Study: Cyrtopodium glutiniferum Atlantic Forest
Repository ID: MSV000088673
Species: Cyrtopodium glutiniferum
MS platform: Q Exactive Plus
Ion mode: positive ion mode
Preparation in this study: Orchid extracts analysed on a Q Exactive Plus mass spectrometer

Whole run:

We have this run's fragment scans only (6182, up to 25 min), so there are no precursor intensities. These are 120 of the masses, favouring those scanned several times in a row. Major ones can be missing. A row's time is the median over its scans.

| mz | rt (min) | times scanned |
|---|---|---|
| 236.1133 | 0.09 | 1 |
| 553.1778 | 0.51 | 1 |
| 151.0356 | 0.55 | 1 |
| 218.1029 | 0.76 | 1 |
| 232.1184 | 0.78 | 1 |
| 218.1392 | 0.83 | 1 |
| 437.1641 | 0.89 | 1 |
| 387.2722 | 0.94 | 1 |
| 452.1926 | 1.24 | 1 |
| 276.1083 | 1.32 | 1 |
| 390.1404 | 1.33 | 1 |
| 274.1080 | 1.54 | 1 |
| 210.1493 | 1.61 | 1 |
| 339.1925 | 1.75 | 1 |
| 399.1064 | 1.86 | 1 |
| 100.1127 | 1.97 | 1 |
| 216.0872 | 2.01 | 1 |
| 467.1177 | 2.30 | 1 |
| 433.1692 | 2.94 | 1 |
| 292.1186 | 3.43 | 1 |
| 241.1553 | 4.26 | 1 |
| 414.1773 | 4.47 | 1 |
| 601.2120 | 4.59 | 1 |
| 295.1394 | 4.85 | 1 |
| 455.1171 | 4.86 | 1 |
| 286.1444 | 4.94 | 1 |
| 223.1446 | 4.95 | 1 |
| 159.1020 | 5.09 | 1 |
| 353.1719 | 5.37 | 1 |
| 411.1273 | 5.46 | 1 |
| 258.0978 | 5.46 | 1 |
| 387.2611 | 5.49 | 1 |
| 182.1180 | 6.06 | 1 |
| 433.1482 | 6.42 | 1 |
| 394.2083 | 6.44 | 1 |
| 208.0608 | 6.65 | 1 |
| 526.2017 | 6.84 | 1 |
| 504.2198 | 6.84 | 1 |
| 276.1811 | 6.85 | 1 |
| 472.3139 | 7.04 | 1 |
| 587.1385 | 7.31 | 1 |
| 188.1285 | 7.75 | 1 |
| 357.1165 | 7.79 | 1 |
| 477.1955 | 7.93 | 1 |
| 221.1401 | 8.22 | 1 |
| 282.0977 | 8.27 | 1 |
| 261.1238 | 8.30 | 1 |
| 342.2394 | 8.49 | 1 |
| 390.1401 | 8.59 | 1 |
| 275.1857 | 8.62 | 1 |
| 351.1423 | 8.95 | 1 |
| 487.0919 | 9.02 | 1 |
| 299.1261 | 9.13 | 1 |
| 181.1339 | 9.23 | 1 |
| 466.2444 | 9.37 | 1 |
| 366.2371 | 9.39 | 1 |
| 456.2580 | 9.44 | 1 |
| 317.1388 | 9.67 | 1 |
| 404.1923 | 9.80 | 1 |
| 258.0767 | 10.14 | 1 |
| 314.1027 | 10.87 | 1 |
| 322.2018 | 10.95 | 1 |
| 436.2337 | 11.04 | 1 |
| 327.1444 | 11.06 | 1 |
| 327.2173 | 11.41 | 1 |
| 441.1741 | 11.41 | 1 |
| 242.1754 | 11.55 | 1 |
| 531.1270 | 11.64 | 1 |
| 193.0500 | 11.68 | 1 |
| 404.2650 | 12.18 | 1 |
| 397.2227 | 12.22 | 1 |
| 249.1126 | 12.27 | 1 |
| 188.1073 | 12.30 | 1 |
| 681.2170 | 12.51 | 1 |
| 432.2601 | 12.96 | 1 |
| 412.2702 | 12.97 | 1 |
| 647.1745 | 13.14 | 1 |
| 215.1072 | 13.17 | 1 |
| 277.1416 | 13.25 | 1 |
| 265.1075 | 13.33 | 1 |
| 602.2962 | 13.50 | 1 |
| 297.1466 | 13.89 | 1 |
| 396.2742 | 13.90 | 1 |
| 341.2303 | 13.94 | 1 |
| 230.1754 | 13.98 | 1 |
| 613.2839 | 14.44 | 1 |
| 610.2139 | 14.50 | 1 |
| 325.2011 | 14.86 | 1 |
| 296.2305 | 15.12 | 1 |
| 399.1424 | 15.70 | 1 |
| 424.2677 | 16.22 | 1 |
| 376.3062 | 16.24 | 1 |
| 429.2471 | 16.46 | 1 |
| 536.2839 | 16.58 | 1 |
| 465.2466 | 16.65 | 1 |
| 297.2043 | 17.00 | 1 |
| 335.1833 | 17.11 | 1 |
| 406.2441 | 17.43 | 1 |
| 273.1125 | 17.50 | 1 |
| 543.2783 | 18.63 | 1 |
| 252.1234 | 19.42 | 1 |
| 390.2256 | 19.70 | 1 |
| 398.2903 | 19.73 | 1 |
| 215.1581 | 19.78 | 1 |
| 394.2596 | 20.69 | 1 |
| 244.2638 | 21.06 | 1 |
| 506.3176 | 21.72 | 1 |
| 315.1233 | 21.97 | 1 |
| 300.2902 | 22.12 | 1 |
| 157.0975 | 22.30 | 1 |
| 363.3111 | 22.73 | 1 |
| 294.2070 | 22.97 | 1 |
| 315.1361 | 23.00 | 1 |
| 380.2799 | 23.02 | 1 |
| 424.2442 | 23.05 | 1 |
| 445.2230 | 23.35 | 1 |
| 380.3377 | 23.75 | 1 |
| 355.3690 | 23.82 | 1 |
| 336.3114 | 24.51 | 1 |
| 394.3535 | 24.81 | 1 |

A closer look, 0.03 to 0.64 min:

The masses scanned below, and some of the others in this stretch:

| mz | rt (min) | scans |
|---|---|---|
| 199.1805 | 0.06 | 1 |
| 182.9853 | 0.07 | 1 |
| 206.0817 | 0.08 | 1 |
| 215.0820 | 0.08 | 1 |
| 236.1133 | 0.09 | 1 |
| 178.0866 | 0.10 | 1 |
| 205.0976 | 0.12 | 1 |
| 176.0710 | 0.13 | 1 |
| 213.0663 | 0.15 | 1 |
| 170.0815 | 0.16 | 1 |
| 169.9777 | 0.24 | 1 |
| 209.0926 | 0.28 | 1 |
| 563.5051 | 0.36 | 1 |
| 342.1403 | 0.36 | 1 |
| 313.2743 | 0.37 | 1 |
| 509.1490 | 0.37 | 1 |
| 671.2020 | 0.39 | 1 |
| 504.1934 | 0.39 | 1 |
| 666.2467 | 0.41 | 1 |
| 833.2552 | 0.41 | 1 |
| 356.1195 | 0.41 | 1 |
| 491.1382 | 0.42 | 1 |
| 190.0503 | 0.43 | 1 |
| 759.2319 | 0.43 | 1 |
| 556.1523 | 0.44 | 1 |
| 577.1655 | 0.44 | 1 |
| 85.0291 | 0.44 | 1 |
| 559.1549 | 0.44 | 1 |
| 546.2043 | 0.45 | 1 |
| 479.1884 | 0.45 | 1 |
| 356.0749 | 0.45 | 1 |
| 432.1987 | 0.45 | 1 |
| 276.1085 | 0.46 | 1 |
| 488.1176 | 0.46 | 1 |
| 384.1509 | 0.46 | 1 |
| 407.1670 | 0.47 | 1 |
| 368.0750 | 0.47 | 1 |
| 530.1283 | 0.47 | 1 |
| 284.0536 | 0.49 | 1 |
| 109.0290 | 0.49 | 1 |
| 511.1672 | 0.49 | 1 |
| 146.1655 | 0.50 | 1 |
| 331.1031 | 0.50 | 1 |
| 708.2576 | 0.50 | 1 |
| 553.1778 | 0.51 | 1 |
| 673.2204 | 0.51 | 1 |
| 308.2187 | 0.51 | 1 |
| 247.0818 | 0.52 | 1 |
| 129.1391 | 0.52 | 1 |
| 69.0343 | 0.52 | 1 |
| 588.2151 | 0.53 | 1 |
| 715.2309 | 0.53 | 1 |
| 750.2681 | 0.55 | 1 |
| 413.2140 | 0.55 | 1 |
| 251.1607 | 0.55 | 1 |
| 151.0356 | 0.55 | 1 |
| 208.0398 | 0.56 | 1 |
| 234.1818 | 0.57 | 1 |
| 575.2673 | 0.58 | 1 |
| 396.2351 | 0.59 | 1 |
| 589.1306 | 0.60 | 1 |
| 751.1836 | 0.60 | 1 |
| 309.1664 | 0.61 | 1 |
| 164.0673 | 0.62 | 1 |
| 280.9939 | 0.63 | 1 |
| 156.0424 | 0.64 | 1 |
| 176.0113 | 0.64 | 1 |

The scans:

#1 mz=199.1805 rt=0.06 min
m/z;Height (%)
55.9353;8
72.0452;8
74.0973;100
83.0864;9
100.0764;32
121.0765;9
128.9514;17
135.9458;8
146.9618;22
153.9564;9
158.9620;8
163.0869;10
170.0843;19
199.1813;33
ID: Ion C11H23N2O+, likely [M+H]+ of C11H22N2O; structure open. Likely class: Organic carbonic acids and derivatives. A better scan would help confirm this.
Chance of each structure for C11H22N2O [M+H]+: 3-cyclohexyl-1,1-diethylurea, CCN(CC)C(=O)NC1CCCCC1, p=0.15 | 3-(cyclopentylmethyl)-1,1-diethylurea, CCN(CC)C(=O)NCC1CCCC1, p=0.05 | not listed, p=0.80

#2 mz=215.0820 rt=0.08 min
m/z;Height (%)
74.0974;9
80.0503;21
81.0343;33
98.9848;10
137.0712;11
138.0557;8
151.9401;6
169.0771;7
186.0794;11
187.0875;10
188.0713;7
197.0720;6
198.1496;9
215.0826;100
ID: Composition C12H11N2O2+; not identified further.

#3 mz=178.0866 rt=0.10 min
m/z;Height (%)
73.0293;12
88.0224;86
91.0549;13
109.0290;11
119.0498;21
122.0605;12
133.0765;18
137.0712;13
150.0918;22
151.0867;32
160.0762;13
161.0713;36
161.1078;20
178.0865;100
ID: Mass differences fit H2O to 160.0762, CO to 150.0918. Assigned product ions: 160.0762 C10H10NO+, 150.0918 C9H12NO+, 119.0498 C8H7O+, 91.0549 C7H7+. Composition C10H12NO2+; not identified further.

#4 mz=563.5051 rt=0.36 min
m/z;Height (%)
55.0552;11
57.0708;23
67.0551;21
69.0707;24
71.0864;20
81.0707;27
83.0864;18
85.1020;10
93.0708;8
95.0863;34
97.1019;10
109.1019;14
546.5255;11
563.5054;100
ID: Composition C36H67O4+; not identified further. Likely class: Glycerolipids.

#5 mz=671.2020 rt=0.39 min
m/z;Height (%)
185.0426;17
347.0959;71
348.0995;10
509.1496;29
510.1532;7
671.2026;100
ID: Composition C24H40NaO20+; not identified further.

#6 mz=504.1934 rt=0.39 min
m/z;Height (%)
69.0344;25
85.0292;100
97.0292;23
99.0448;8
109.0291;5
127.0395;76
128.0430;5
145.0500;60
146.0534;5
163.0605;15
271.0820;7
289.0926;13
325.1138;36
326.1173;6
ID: Peaks explained: 127.0395 C6H7O3+, 85.0292 C4H5O2+. Ion C18H34NO15+, likely [M+NH4]+ of C18H30O15; structure open.

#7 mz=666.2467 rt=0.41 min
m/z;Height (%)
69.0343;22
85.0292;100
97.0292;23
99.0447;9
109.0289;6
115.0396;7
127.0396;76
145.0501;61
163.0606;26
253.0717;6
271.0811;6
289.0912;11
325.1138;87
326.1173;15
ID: Assigned product ions: 325.1138 C12H21O10+, 163.0606 C6H11O5+, 145.0501 C6H9O4+, 127.0396 C6H7O3+, 97.0292 C5H5O2+, 85.0292 C4H5O2+. Composition C24H44NO20+; not identified further. Likely class: Organooxygen compounds.

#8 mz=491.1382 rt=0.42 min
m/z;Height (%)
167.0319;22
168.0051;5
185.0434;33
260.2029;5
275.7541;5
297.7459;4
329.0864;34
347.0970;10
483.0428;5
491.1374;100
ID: Fragment formulas: 347.0970 C12H20NaO10+, 329.0864 C12H18NaO9+, 185.0434 C6H10NaO5+, 167.0319 C6H8NaO4+. Ion C18H28NaO14+, likely [M+Na]+ of C18H28O14; structure open.

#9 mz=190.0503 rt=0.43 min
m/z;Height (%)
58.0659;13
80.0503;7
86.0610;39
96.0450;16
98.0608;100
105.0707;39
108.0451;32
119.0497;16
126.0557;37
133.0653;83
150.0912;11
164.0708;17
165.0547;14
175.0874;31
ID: Ion C10H8NO3+, likely [M+H]+ of C10H7NO3; structure open.

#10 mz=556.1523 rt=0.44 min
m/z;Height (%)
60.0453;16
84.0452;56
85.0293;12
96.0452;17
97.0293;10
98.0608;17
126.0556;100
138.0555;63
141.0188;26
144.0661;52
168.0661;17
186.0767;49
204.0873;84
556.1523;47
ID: Composition C20H30NO17+; not identified further. Likely class: Organooxygen compounds.

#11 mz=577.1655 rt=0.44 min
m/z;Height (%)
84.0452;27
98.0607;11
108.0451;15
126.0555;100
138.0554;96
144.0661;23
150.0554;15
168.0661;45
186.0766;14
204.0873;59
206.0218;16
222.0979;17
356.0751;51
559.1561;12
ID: Mass differences fit H2O to 559.1561. Assigned product ions: 138.0554 C7H8NO2+, 126.0555 C6H8NO2+. [M+H]+ of C19H33N2O16P; a weak lead is CC(=O)NC1C(O)OC(CO)C(OC2OC(COP(=O)(O)O)C(O)C(OC(C)C(=O)O)C2NC(C)=O)C1O or something close to it. Likely class: Organooxygen compounds.
Chance of each structure for C19H33N2O16P [M+H]+: CC(=O)NC1C(O)OC(CO)C(OC2OC(COP(=O)(O)O)C(O)C(OC(C)C(=O)O)C2NC(C)=O)C1O, p=0.18 | not listed, p=0.82

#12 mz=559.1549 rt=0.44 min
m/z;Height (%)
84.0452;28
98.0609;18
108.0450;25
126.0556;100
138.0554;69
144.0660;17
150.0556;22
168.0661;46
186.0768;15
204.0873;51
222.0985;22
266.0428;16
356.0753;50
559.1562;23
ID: Appears at about the same time as scan 11, and together they fit one molecule, C19H33N2O16P, as [M+H]+ there and [M+H-H2O]+ here. That would make the ion C19H32N2O15P+.

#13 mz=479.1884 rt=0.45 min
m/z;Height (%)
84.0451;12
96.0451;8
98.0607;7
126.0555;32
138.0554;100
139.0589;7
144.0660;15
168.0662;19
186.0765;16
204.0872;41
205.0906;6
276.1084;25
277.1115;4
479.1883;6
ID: [M+H-H2O]+ of C19H32N2O13; probably (NAG)(NAM)-None, CC(=O)NC1C(OC2C(CO)OC(O)C(NC(C)=O)C2OC(C)C(=O)O)OC(CO)C(O)C1O or a near isomer.
Chance of each structure: (NAG)(NAM)-None, CC(=O)NC1C(OC2C(CO)OC(O)C(NC(C)=O)C2OC(C)C(=O)O)OC(CO)C(O)C1O as [M+H-H2O]+, p=0.24 | (NAG)(anNAM)-None, CC(=O)NC1C(OC2C3COC(O3)C(NC(C)=O)C2OC(C)C(=O)O)OC(CO)C(O)C1O as [M+H]+, p=0.07 | beta-MurNAc-(1->4)-GlcpNAc, CC(=O)NC1C(O)OC(CO)C(OC2OC(CO)C(O)C(OC(C)C(=O)O)C2NC(C)=O)C1O as [M+H-H2O]+, p=0.07 | CC(=O)NC1C(OC(=O)C(C)OC2C(O)C(CO)OC(O)C2NC(C)=O)OC(CO)C(O)C1O as [M+H-H2O]+, p=0.03 | not listed, p=0.59

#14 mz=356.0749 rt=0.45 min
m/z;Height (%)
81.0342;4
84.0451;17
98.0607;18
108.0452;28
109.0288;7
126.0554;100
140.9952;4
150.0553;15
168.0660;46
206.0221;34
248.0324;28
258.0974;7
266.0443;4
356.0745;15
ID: Composition C11H19NO10P+; not identified further. Likely class: Organooxygen compounds.

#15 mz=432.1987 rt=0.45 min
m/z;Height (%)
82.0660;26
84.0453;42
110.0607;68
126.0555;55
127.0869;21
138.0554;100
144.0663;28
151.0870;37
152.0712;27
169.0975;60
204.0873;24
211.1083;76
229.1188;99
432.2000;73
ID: Mass differences fit C8H13NO5 to 229.1188. Small ions: 151.0870 C8H11N2O+, 138.0554 C7H8NO2+, 126.0555 C6H8NO2+, 110.0607 C6H8NO+, 84.0453 C4H6NO+. Candidate ion formulas, none certain: C18H30N3O9+, score 0.50.

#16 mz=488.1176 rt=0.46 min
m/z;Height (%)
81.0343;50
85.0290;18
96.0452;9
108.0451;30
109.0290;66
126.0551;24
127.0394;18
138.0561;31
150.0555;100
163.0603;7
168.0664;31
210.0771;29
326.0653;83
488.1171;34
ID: Mass differences fit C6H10O5 to 326.0653. Small ions: 168.0664 C8H10NO3+, 138.0561 C7H8NO2+, 109.0290 C6H5O2+, 108.0451 C6H6NO+, 81.0343 C5H5O+. Candidate ion formulas, none certain: C21H23NNaO11+, score 0.28.

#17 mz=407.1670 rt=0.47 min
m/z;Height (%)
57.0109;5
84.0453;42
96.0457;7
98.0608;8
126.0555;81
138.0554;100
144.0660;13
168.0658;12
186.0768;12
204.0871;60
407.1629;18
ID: Composition C16H27N2O10+; not identified further. Likely class: Organooxygen compounds.

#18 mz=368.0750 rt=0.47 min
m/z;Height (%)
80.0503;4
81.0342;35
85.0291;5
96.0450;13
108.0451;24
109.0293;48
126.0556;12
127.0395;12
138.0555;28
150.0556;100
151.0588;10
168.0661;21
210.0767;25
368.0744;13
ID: Tentative composition C14H19KNO8+.
Chance of each structure for C14H19NO8 [M+K]+: CC(=O)OCC1OC2OC(C)=NC2C(OC(C)=O)C1OC(C)=O, p=0.31 | CC(=O)NC1=COC(COC(C)=O)C(OC(C)=O)C1OC(C)=O, p=0.10 | CC(=O)OCC(OC(C)=O)C1OC2OC(C)=NC2C1OC(C)=O, p=0.03 | not listed, p=0.56

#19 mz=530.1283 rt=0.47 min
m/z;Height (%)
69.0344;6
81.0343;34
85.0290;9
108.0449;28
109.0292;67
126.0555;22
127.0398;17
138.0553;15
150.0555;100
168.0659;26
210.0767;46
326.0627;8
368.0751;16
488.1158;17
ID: Candidate ion formulas, none certain: C29H24NO7S+, score 0.55. The first would be C29H23NO7S as [M+H]+. If C29H24NO7S+: assigned product ions: 210.0767 C10H12NO4+, 168.0659 C8H10NO3+, 150.0555 C8H8NO2+, 109.0292 C6H5O2+, 108.0449 C6H6NO+, 81.0343 C5H5O+.

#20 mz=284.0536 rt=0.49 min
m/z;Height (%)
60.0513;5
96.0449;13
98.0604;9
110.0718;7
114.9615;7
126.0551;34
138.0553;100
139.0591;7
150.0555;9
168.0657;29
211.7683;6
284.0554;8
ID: Composition C8H15NO8P+; not identified further. Likely class: Organooxygen compounds.

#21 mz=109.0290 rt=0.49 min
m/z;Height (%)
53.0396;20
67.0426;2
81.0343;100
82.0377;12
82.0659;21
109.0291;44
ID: Assigned ions: 81.0343 C5H5O+, 53.0396 C4H5+. Composition C6H5O2+; not identified further.
Chance of each structure: 1,4-benzoquinone, O=C1C=CC(=O)C=C1 as [M+H]+, p=0.27 | 5-Hydroxymethyl-2-furancarboxaldehyde, O=Cc1ccc(CO)o1 as [M+H-H2O]+, p=0.10 | 1,2-Benzoquinone, O=C1C=CC=CC1=O as [M+H]+, p=0.06 | not listed, p=0.57

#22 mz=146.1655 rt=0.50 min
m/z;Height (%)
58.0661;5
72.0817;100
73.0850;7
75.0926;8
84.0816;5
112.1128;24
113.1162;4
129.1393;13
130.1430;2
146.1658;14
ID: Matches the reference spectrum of spermidine. Formula C7H19N3, ion [M+H]+, structure NCCCCNCCCN.

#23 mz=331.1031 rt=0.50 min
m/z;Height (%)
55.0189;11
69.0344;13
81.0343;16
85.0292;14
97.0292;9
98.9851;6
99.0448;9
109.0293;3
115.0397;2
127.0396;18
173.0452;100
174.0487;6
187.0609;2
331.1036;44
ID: Tentative composition C14H19O9+.

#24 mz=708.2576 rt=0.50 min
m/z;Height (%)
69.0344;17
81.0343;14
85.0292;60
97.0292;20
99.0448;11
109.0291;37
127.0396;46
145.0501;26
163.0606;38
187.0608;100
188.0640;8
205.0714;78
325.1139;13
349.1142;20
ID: Ion C26H46NO21+, likely [M+NH4]+ of C26H42O21; structure open. Likely class: Organooxygen compounds.

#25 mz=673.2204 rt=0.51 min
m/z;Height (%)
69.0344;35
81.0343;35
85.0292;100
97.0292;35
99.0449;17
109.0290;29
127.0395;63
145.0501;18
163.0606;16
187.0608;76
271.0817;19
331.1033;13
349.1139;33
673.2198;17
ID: Comes out with scan 24, and the two masses fit one molecule, C26H42O21, as [M+NH4]+ there and [M+H-H2O]+ here. That would make the ion C26H41O20+.

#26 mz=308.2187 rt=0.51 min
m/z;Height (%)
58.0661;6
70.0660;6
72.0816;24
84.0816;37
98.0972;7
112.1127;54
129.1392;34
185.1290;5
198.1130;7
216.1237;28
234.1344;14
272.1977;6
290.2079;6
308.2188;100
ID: Fragments: 234.1344 C10H20NO5+, 216.1237 C10H18NO4+, 129.1392 C7H17N2+, 112.1127 C7H14N+, 84.0816 C5H10N+, 72.0816 C4H10N+. Ion C13H30N3O5+, likely [M+H]+ of C13H29N3O5; structure open. Likely class: Organooxygen compounds.

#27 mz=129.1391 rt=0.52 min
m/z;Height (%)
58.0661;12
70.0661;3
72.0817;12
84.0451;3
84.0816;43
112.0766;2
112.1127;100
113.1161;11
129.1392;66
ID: Appears at about the same time as scan 22, and together they fit one molecule, C7H19N3, as [M+H]+ there and [M+H-NH3]+ here. The ion is then C7H17N2+.
Chance of each structure for C7H16N2 [M+H]+: 3-pyrrolidin-1-ylpropan-1-amine, NCCCN1CCCC1, p=0.38 | not listed, p=0.62

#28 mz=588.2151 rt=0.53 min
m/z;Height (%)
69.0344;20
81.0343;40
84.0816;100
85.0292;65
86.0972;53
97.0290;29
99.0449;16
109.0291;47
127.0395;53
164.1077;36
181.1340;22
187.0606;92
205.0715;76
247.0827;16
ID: Composition C22H38NO17+; not identified further.

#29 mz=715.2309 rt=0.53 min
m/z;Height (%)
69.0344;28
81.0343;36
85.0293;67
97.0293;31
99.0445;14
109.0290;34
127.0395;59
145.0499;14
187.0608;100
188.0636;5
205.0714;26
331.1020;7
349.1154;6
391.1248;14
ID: Fragments: 187.0608 C8H11O5+, 127.0395 C6H7O3+, 85.0293 C4H5O2+. Tentative composition C28H43O21+.

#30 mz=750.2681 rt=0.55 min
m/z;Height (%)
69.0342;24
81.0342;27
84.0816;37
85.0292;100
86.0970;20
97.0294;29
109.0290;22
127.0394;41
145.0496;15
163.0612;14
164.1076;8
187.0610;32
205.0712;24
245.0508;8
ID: Fragments: 127.0394 C6H7O3+, 85.0292 C4H5O2+. Composition C28H48NO22+; not identified further.

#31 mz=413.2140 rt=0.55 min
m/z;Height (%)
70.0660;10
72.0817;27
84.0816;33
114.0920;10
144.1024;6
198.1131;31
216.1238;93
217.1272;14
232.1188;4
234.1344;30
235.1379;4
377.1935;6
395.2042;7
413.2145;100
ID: Fragment formulas: 216.1238 C10H18NO4+, 84.0816 C5H10N+. Ion C16H33N2O10+, likely [M+H]+ of C16H32N2O10; structure open. Likely class: Organooxygen compounds.

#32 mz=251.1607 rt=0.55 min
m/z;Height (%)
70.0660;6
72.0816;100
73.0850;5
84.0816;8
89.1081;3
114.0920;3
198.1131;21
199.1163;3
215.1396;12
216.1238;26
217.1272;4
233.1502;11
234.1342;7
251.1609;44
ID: Ion C10H23N2O5+, likely [M+H]+ of C10H22N2O5; structure open. Likely class: Organooxygen compounds.
Chance of each structure for C10H22N2O5 [M+H]+: NCCCCNCC(=O)C(O)C(O)C(O)CO (in silico), p=0.05 | NCCCCNC1C(O)OC(CO)C(O)C1O (in silico), p=0.04 | NCCCCNCC1(O)OC(CO)C(O)C1O (in silico), p=0.04 | NCCCCNC(C=O)C(O)C(O)C(O)CO (in silico), p=0.03 | not listed, p=0.84

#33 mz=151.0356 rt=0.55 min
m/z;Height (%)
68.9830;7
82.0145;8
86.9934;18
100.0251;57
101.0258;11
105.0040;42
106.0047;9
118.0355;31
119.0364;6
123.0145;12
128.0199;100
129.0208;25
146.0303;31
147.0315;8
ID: Likely magnesium adduct ion: MgC5H7N2O2+.

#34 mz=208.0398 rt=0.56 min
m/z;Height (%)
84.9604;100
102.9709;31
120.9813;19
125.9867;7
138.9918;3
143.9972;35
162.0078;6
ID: Likely calcium adduct ion: CaC7H10N3O2+.

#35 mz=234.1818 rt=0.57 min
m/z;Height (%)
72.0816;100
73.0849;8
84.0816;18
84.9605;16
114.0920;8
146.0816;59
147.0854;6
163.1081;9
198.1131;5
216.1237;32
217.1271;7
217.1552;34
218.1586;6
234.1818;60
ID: Fragments: 217.1552 C10H21N2O3+, 163.1081 C6H15N2O3+, 146.0816 C6H12NO3+, 114.0920 C6H12NO+, 84.0816 C5H10N+, 72.0816 C4H10N+. Ion C10H24N3O3+, likely [M+H]+ of C10H23N3O3; structure open.
Chance of each structure for C10H23N3O3 [M+H]+: NCCCCNCCCNC(=O)C(O)CO (in silico), p=0.17 | NCCCNCCCCNC(=O)C(O)CO (in silico), p=0.05 | not listed, p=0.78

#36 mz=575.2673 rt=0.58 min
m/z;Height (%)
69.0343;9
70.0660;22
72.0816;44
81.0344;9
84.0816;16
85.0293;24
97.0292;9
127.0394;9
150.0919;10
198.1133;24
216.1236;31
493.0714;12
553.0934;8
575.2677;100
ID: Ion C22H43N2O15+, likely [M+H]+ of C22H42N2O15; structure open.

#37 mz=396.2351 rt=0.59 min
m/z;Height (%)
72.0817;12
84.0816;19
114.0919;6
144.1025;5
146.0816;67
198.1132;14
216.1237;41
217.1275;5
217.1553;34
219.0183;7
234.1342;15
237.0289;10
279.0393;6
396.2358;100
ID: Small ions: 146.0816 C6H12NO3+, 144.1025 C7H14NO2+, 114.0919 C6H12NO+, 84.0816 C5H10N+, 72.0817 C4H10N+. Candidate ion formulas, none certain: C16H34N3O8+, score 0.19.

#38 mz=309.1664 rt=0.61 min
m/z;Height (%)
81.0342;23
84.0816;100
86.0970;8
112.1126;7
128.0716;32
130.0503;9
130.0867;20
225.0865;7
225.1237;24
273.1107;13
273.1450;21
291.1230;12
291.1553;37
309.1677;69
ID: Fragments: 225.1237 C11H17N2O3+, 128.0716 C6H10NO2+, 84.0816 C5H10N+. [M+H]+ of C12H24N2O7, probably fructosyl-lysine, NC(CCCCNCC(=O)C(O)C(O)C(O)CO)C(=O)O. Likely class: Carboxylic acids and derivatives.
Chance of each structure for C12H24N2O7 [M+H]+: fructosyl-lysine, NC(CCCCNCC(=O)C(O)C(O)C(O)CO)C(=O)O, p=0.76 | not listed, p=0.24

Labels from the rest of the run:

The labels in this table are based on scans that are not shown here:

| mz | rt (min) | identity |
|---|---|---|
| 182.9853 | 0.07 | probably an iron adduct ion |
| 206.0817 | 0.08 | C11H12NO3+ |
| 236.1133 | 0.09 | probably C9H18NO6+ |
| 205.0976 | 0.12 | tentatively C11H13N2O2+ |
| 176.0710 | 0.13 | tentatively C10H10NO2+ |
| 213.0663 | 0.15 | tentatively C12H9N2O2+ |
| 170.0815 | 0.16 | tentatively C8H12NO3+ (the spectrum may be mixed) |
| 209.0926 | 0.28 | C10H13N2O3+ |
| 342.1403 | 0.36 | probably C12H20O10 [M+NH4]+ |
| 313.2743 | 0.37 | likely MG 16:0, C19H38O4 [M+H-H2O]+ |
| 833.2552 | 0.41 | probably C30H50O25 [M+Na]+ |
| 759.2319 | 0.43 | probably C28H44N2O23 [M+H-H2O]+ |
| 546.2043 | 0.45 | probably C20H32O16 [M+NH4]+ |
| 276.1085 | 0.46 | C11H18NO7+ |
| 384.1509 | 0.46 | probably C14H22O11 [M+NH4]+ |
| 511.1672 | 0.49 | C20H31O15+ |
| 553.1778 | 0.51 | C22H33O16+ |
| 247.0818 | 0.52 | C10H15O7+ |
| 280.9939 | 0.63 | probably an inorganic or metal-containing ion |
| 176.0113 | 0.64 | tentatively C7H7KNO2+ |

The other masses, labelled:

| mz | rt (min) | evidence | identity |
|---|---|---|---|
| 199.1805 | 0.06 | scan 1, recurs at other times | probably C11H22N2O [M+H]+ (perhaps background, or a peak's tail) |
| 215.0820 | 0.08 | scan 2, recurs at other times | C12H11N2O2+ (perhaps background, or a peak's tail) |
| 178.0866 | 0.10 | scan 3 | probably C10H12NO2+ |
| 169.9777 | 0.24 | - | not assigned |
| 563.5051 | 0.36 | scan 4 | C36H67O4+ |
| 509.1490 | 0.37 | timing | probably [M+Na]+ of the molecule that gives 504.1934 (C18H30O15) |
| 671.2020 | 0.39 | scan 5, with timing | probably [2M+Na]+ of the molecule that gives 342.1403 (C12H20O10) |
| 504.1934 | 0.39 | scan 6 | probably C18H30O15 [M+NH4]+ |
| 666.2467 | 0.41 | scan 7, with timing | probably [2M+NH4]+ of the molecule that gives 342.1403 (C12H20O10) |
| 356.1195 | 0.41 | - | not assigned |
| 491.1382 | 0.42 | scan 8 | probably C18H28O14 [M+Na]+ |
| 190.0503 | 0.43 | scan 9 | probably C10H7NO3 [M+H]+ |
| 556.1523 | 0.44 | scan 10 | C20H30NO17+ |
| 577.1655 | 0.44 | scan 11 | tentatively CC(=O)NC1C(O)OC(CO)C(OC2OC(COP(=O)(O)O)C(O)C(OC(C)C(=O)O)C2NC(C)=O)C1O or an isomer, C19H33N2O16P [M+H]+ |
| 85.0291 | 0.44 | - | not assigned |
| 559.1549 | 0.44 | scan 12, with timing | probably [M+H-H2O]+ of the molecule that gives 577.1655 (C19H33N2O16P) |
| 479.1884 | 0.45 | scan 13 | likely (NAG)(NAM)-None or an isomer, C19H32N2O13 [M+H-H2O]+ |
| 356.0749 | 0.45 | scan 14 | C11H19NO10P+ |
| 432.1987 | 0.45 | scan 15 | not assigned |
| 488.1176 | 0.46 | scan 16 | not assigned |
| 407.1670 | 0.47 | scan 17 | C16H27N2O10+ |
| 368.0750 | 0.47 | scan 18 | tentatively C14H19KNO8+ |
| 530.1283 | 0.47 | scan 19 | not assigned |
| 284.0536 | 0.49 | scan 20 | C8H15NO8P+ |
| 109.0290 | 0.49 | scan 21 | C6H5O2+ |
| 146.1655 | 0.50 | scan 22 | putatively spermidine, C7H19N3 [M+H]+ |
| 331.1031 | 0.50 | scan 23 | tentatively C14H19O9+ |
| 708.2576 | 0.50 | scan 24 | probably C26H42O21 [M+NH4]+ |
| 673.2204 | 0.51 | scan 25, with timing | probably [M+H-H2O]+ of the molecule that gives 708.2576 (C26H42O21) |
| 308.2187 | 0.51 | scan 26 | probably C13H29N3O5 [M+H]+ |
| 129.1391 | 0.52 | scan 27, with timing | probably [M+H-NH3]+ of the molecule that gives 146.1655 (putatively spermidine) |
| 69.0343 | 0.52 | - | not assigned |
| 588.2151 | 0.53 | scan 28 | C22H38NO17+ |
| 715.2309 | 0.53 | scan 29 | tentatively C28H43O21+ |
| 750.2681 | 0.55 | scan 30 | C28H48NO22+ |
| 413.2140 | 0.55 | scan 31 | probably C16H32N2O10 [M+H]+ |
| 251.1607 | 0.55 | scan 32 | probably C10H22N2O5 [M+H]+ |
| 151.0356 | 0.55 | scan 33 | probably a magnesium adduct ion |
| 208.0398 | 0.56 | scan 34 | probably a calcium adduct ion |
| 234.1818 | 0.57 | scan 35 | probably C10H23N3O3 [M+H]+ |
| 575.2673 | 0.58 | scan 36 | probably C22H42N2O15 [M+H]+ |
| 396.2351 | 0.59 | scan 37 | not assigned |
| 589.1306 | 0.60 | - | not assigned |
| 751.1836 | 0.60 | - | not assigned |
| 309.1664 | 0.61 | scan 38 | likely fructosyl-lysine, C12H24N2O7 [M+H]+ |
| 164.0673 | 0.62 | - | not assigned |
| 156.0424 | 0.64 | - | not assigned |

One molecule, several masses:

- At 0.36 min, 3 masses probably come from one molecule, C12H20O10: 342.1403 [M+NH4]+, 671.2020 [2M+Na]+ and 666.2467 [2M+NH4]+.
- At 0.39 min, 2 masses probably come from one molecule, C18H30O15: 504.1934 [M+NH4]+ and 509.1490 [M+Na]+.
- At 0.44 min, 2 masses probably come from one molecule, tentatively CC(=O)NC1C(O)OC(CO)C(OC2OC(COP(=O)(O)O)C(O)C(OC(C)C(=O)O)C2NC(C)=O)C1O or an isomer (C19H33N2O16P): 577.1655 [M+H]+ and 559.1549 [M+H-H2O]+.
- At 0.50 min, 2 masses probably come from one molecule, putatively spermidine (C7H19N3): 146.1655 [M+H]+ and 129.1391 [M+H-NH3]+.
- At 0.50 min, 2 masses probably come from one molecule, C26H42O21: 708.2576 [M+NH4]+ and 673.2204 [M+H-H2O]+.